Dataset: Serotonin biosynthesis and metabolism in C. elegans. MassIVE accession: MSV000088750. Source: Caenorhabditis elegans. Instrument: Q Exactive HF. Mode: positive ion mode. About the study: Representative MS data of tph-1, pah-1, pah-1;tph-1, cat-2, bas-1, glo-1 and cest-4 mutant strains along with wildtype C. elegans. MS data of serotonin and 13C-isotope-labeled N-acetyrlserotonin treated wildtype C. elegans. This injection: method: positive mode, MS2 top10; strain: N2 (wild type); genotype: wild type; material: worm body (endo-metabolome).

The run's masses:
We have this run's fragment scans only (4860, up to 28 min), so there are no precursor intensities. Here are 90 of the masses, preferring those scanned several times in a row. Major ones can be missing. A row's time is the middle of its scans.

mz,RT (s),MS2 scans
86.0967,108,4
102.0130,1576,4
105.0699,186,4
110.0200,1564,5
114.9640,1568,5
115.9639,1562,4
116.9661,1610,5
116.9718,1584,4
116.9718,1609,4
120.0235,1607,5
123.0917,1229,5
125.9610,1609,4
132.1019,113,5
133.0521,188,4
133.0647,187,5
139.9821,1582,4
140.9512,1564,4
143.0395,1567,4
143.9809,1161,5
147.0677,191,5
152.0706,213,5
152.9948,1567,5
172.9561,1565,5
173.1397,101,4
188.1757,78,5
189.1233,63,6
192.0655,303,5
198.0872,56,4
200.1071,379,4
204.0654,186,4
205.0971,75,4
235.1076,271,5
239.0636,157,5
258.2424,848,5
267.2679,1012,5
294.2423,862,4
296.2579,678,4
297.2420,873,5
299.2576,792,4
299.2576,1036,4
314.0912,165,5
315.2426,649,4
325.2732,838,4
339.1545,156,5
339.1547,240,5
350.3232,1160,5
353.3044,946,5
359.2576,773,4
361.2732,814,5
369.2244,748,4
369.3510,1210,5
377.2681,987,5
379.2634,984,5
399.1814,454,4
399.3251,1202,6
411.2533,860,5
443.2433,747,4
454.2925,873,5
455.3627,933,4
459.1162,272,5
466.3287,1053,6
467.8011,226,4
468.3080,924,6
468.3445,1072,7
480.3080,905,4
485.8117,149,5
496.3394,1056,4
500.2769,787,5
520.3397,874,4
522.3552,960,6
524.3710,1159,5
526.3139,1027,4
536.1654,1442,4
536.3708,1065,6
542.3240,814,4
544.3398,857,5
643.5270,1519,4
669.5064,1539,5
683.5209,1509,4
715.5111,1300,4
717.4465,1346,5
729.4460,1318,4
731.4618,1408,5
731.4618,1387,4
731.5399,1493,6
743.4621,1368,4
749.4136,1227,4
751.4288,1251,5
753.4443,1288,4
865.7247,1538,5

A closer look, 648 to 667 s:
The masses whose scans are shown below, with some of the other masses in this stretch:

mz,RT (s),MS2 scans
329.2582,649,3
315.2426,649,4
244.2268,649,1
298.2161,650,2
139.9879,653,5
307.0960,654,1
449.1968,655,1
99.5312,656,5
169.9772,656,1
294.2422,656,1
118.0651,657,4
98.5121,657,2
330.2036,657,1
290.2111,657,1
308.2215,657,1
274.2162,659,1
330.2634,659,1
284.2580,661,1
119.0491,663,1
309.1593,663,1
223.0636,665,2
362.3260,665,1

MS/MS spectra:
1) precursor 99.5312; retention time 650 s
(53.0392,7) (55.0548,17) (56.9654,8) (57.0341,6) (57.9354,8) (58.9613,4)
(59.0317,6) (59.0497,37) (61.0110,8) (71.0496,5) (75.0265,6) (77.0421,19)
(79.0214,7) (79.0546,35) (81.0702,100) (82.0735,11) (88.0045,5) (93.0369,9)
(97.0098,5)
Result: Unknown.

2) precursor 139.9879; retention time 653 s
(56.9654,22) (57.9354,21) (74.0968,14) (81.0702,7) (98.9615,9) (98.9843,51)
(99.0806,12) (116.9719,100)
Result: Reads as inorganic or metal-containing ion.

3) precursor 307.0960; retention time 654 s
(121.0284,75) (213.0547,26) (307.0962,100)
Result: C19H15O4+; most likely C19H14O4 as [M+H]+. No structure assigned.
Structure candidates for C19H14O4 [M+H]+, most likely first:
O=C(c1ccc(O)cc1)c1ccc(O)cc1-c1ccc(O)cc1: 12%
none of these: 88%
Fragment ions:
m/z 121.0284 C7H5O2+
m/z 213.0547 C13H9O3+ loss of C6H6O
m/z 307.0962 precursor

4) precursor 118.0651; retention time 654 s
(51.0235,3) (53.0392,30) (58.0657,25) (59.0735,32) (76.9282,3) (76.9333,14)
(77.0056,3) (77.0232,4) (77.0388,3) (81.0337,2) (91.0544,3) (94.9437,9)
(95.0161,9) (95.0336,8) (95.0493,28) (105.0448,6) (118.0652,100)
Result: Ion formula C8H8N+; adduct and structure open.

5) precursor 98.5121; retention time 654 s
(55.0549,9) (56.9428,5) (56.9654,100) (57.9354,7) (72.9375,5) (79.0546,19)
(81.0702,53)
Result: No confident match or formula.

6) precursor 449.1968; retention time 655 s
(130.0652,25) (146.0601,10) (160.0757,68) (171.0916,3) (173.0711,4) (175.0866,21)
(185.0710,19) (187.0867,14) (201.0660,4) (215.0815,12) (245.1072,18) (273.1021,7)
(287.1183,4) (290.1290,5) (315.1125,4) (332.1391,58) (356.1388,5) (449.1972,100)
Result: C28H25N4O2+; most likely C28H24N4O2 as [M+H]+. No structure assigned.
Fragment ions:
m/z 130.0652 C9H8N+
m/z 146.0601 C9H8NO+
m/z 160.0757 C10H10NO+
m/z 171.0916 C11H11N2+
m/z 173.0711 C10H9N2O+
m/z 175.0866 C10H11N2O+
m/z 185.0710 C11H9N2O+
m/z 187.0867 C11H11N2O+
m/z 201.0660 C11H9N2O2+
m/z 215.0815 C12H11N2O2+
m/z 245.1072 C17H13N2+
m/z 273.1021 C18H13N2O+
m/z 287.1183 C19H15N2O+
m/z 290.1290 C18H16N3O+
m/z 315.1125 C20H15N2O2+
m/z 332.1391 C20H18N3O2+
m/z 356.1388 C22H18N3O2+ loss of C6H7N
m/z 449.1972 precursor

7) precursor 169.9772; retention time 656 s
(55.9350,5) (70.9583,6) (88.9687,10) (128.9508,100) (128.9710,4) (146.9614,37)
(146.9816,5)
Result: Reads as inorganic or metal-containing ion.

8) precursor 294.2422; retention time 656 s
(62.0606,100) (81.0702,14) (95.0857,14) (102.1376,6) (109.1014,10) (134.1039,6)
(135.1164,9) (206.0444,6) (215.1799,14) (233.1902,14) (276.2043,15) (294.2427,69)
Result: Level 3: NAE 16:3 | C18H31NO2 | [M+H]+. Double-bond position and branching are not determined.
Fragment ions:
m/z 62.0606 C2H8NO+
m/z 81.0702 C6H9+
m/z 95.0857 C7H11+
m/z 109.1014 C8H13+
m/z 135.1164 C10H15+
m/z 215.1799 C16H23+
m/z 233.1902 C16H25O+ loss of C2H7NO
m/z 294.2427 precursor

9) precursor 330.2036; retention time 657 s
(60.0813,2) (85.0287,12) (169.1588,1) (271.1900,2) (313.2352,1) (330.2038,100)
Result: Ion formula C18H29NNaO3+; adduct and structure open. This ion alone may not settle the call.
Fragment ions:
m/z 60.0813 C3H10N+
m/z 85.0287 C4H5O2+
m/z 169.1588 C11H21O+
m/z 271.1900 C16H26NNaO+•
m/z 330.2038 precursor

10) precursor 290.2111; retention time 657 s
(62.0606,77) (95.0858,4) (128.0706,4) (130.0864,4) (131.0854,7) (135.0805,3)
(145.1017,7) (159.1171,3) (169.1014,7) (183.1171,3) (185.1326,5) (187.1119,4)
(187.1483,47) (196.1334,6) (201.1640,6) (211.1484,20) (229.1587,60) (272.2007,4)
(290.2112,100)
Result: Ion formula C18H28NO2+; adduct and structure open.
Fragment ions:
m/z 62.0606 C2H8NO+
m/z 95.0858 C7H11+
m/z 128.0706 C6H10NO2+
m/z 130.0864 C6H12NO2+
m/z 131.0854 C10H11+
m/z 135.0805 C9H11O+
m/z 145.1017 C11H13+
m/z 159.1171 C12H15+
m/z 185.1326 C14H17+
m/z 187.1119 C13H15O+
m/z 187.1483 C14H19+
m/z 196.1334 C11H18NO2+ loss of C7H10
m/z 201.1640 C15H21+ loss of C3H7NO2
m/z 211.1484 C16H19+
m/z 229.1587 C16H21O+ loss of C2H7NO
m/z 272.2007 C18H26NO+ loss of H2O
m/z 290.2112 precursor

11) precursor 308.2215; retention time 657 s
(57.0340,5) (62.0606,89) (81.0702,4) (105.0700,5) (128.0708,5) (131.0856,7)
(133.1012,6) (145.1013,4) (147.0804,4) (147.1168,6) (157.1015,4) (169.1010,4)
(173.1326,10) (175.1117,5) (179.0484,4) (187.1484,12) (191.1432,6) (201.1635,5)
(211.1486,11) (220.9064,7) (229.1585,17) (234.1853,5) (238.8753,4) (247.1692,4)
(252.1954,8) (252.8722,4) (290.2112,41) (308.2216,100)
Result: Ion formula C18H30NO3+; adduct and structure open.
Fragment ions:
m/z 57.0340 C3H5O+
m/z 62.0606 C2H8NO+
m/z 81.0702 C6H9+
m/z 105.0700 C8H9+
m/z 128.0708 C6H10NO2+
m/z 131.0856 C10H11+
m/z 133.1012 C10H13+
m/z 145.1013 C11H13+
m/z 147.0804 C10H11O+
m/z 147.1168 C11H15+
m/z 157.1015 C12H13+
m/z 169.1010 C13H13+
m/z 173.1326 C13H17+
m/z 175.1117 C12H15O+
m/z 187.1484 C14H19+
m/z 191.1432 C13H19O+
m/z 201.1635 C15H21+
m/z 211.1486 C16H19+
m/z 229.1585 C16H21O+
m/z 234.1853 C15H24NO+ loss of C3H6O2
m/z 247.1692 C16H23O2+ loss of C2H7NO
m/z 252.1954 C15H26NO2+ loss of C3H4O
m/z 290.2112 C18H28NO2+ loss of H2O
m/z 308.2216 precursor

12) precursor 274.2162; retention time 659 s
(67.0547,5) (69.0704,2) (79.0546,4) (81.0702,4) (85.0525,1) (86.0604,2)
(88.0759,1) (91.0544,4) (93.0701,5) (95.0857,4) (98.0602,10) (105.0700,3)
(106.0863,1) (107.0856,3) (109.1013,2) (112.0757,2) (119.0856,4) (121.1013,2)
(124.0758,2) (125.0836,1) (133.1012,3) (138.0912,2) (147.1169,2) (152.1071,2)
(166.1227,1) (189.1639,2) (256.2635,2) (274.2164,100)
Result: Ion formula C18H28NO+; adduct and structure open.
Fragment ions:
m/z 67.0547 C5H7+
m/z 69.0704 C5H9+
m/z 79.0546 C6H7+
m/z 81.0702 C6H9+
m/z 86.0604 C4H8NO+
m/z 88.0759 C4H10NO+
m/z 91.0544 C7H7+
m/z 93.0701 C7H9+
m/z 95.0857 C7H11+
m/z 98.0602 C5H8NO+
m/z 105.0700 C8H9+
m/z 107.0856 C8H11+
m/z 109.1013 C8H13+
m/z 112.0757 C6H10NO+
m/z 119.0856 C9H11+
m/z 121.1013 C9H13+
m/z 124.0758 C7H10NO+
m/z 133.1012 C10H13+
m/z 138.0912 C8H12NO+
m/z 147.1169 C11H15+
m/z 152.1071 C9H14NO+
m/z 166.1227 C10H16NO+
m/z 189.1639 C14H21+ loss of C4H7NO
m/z 274.2164 precursor

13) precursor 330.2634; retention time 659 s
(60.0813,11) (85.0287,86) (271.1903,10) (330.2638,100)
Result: acylcarnitine; CAR 11:0; C18H35NO4; [M+H]+.
Fragment ions:
m/z 60.0813 C3H10N+
m/z 85.0287 C4H5O2+
m/z 271.1903 C15H27O4+ loss of C3H9N
m/z 330.2638 precursor

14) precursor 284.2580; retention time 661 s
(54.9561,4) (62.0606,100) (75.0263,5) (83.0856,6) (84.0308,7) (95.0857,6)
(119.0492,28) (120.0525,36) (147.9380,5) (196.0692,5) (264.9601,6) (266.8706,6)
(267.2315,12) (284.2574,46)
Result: NAE 15:1, C17H33NO2, [M+H]+; N-acylethanolamine by its class-specific fragments.
Fragment ions:
m/z 62.0606 C2H8NO+
m/z 83.0856 C6H11+
m/z 95.0857 C7H11+
m/z 267.2315 C17H31O2+ loss of NH3
m/z 284.2574 precursor

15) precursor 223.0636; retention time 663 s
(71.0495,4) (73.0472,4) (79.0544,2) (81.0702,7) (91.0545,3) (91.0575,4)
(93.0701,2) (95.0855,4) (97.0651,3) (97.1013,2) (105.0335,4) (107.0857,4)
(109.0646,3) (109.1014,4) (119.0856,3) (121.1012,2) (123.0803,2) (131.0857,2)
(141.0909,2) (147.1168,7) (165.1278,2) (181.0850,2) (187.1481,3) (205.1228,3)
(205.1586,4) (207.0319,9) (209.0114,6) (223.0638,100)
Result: By mass alone: 141.0909 C8H13O2+, 131.0857 C10H11+, 119.0856 C9H11+, 109.0646 C7H9O+, 107.0857 C8H11+, 97.1013 C7H13+, 97.0651 C6H9O+, 95.0855 C7H11+, 93.0701 C7H9+, 91.0545 C7H7+, 81.0702 C6H9+, 79.0544 C6H7+, 71.0495 C4H7O+. Often a marker: 91.0545 (benzyl or tropylium); isomers are possible.

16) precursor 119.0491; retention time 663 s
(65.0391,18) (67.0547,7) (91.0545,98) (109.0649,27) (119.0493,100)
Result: Ion formula C8H7O+; adduct and structure open.
Fragment ions:
m/z 65.0391 C5H5+ loss of C3H2O
m/z 91.0545 C7H7+ loss of CO
m/z 119.0493 precursor

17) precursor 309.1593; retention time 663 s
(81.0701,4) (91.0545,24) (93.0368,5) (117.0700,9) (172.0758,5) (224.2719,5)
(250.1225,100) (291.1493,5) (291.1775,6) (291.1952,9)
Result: C19H21N2O2+; most likely C19H20N2O2 as [M+H]+. No structure assigned.
Fragment ions:
m/z 81.0701 C6H9+
m/z 91.0545 C7H7+
m/z 117.0700 C9H9+
m/z 172.0758 C11H10NO+
m/z 250.1225 C17H16NO+ loss of C2H5NO
m/z 291.1493 C19H19N2O+ loss of H2O

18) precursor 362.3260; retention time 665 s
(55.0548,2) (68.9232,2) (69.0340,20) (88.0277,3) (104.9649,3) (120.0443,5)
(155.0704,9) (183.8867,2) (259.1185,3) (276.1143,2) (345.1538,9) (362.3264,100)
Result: By mass alone: 155.0704 C8H11O3+, 69.0340 C4H5O+, 55.0548 C4H7+.

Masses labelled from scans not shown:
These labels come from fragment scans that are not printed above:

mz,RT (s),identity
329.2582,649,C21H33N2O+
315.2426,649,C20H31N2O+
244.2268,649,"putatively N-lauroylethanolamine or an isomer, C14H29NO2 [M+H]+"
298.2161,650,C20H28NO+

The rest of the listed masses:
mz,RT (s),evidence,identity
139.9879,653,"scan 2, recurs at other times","probably an inorganic or metal-containing ion (perhaps background, or a peak's tail)"
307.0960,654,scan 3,probably C19H14O4 [M+H]+
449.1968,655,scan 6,probably C28H24N4O2 [M+H]+
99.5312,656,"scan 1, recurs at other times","unlabelled (perhaps background, or a peak's tail)"
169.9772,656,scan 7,probably an inorganic or metal-containing ion
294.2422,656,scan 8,"NAE 16:3, C18H31NO2 [M+H]+"
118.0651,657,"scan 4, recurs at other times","probably C8H8N+ (perhaps background, or a peak's tail)"
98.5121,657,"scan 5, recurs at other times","unlabelled (perhaps background, or a peak's tail)"
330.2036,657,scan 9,probably C18H29NNaO3+
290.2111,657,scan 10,C18H28NO2+
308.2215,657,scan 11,C18H30NO3+
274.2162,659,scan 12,C18H28NO+
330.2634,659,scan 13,"CAR 11:0, C18H35NO4 [M+H]+"
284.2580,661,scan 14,"NAE 15:1, C17H33NO2 [M+H]+"
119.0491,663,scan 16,C8H7O+
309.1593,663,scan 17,probably C19H20N2O2 [M+H]+
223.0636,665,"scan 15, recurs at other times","unlabelled (perhaps background, or a peak's tail)"
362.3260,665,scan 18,unlabelled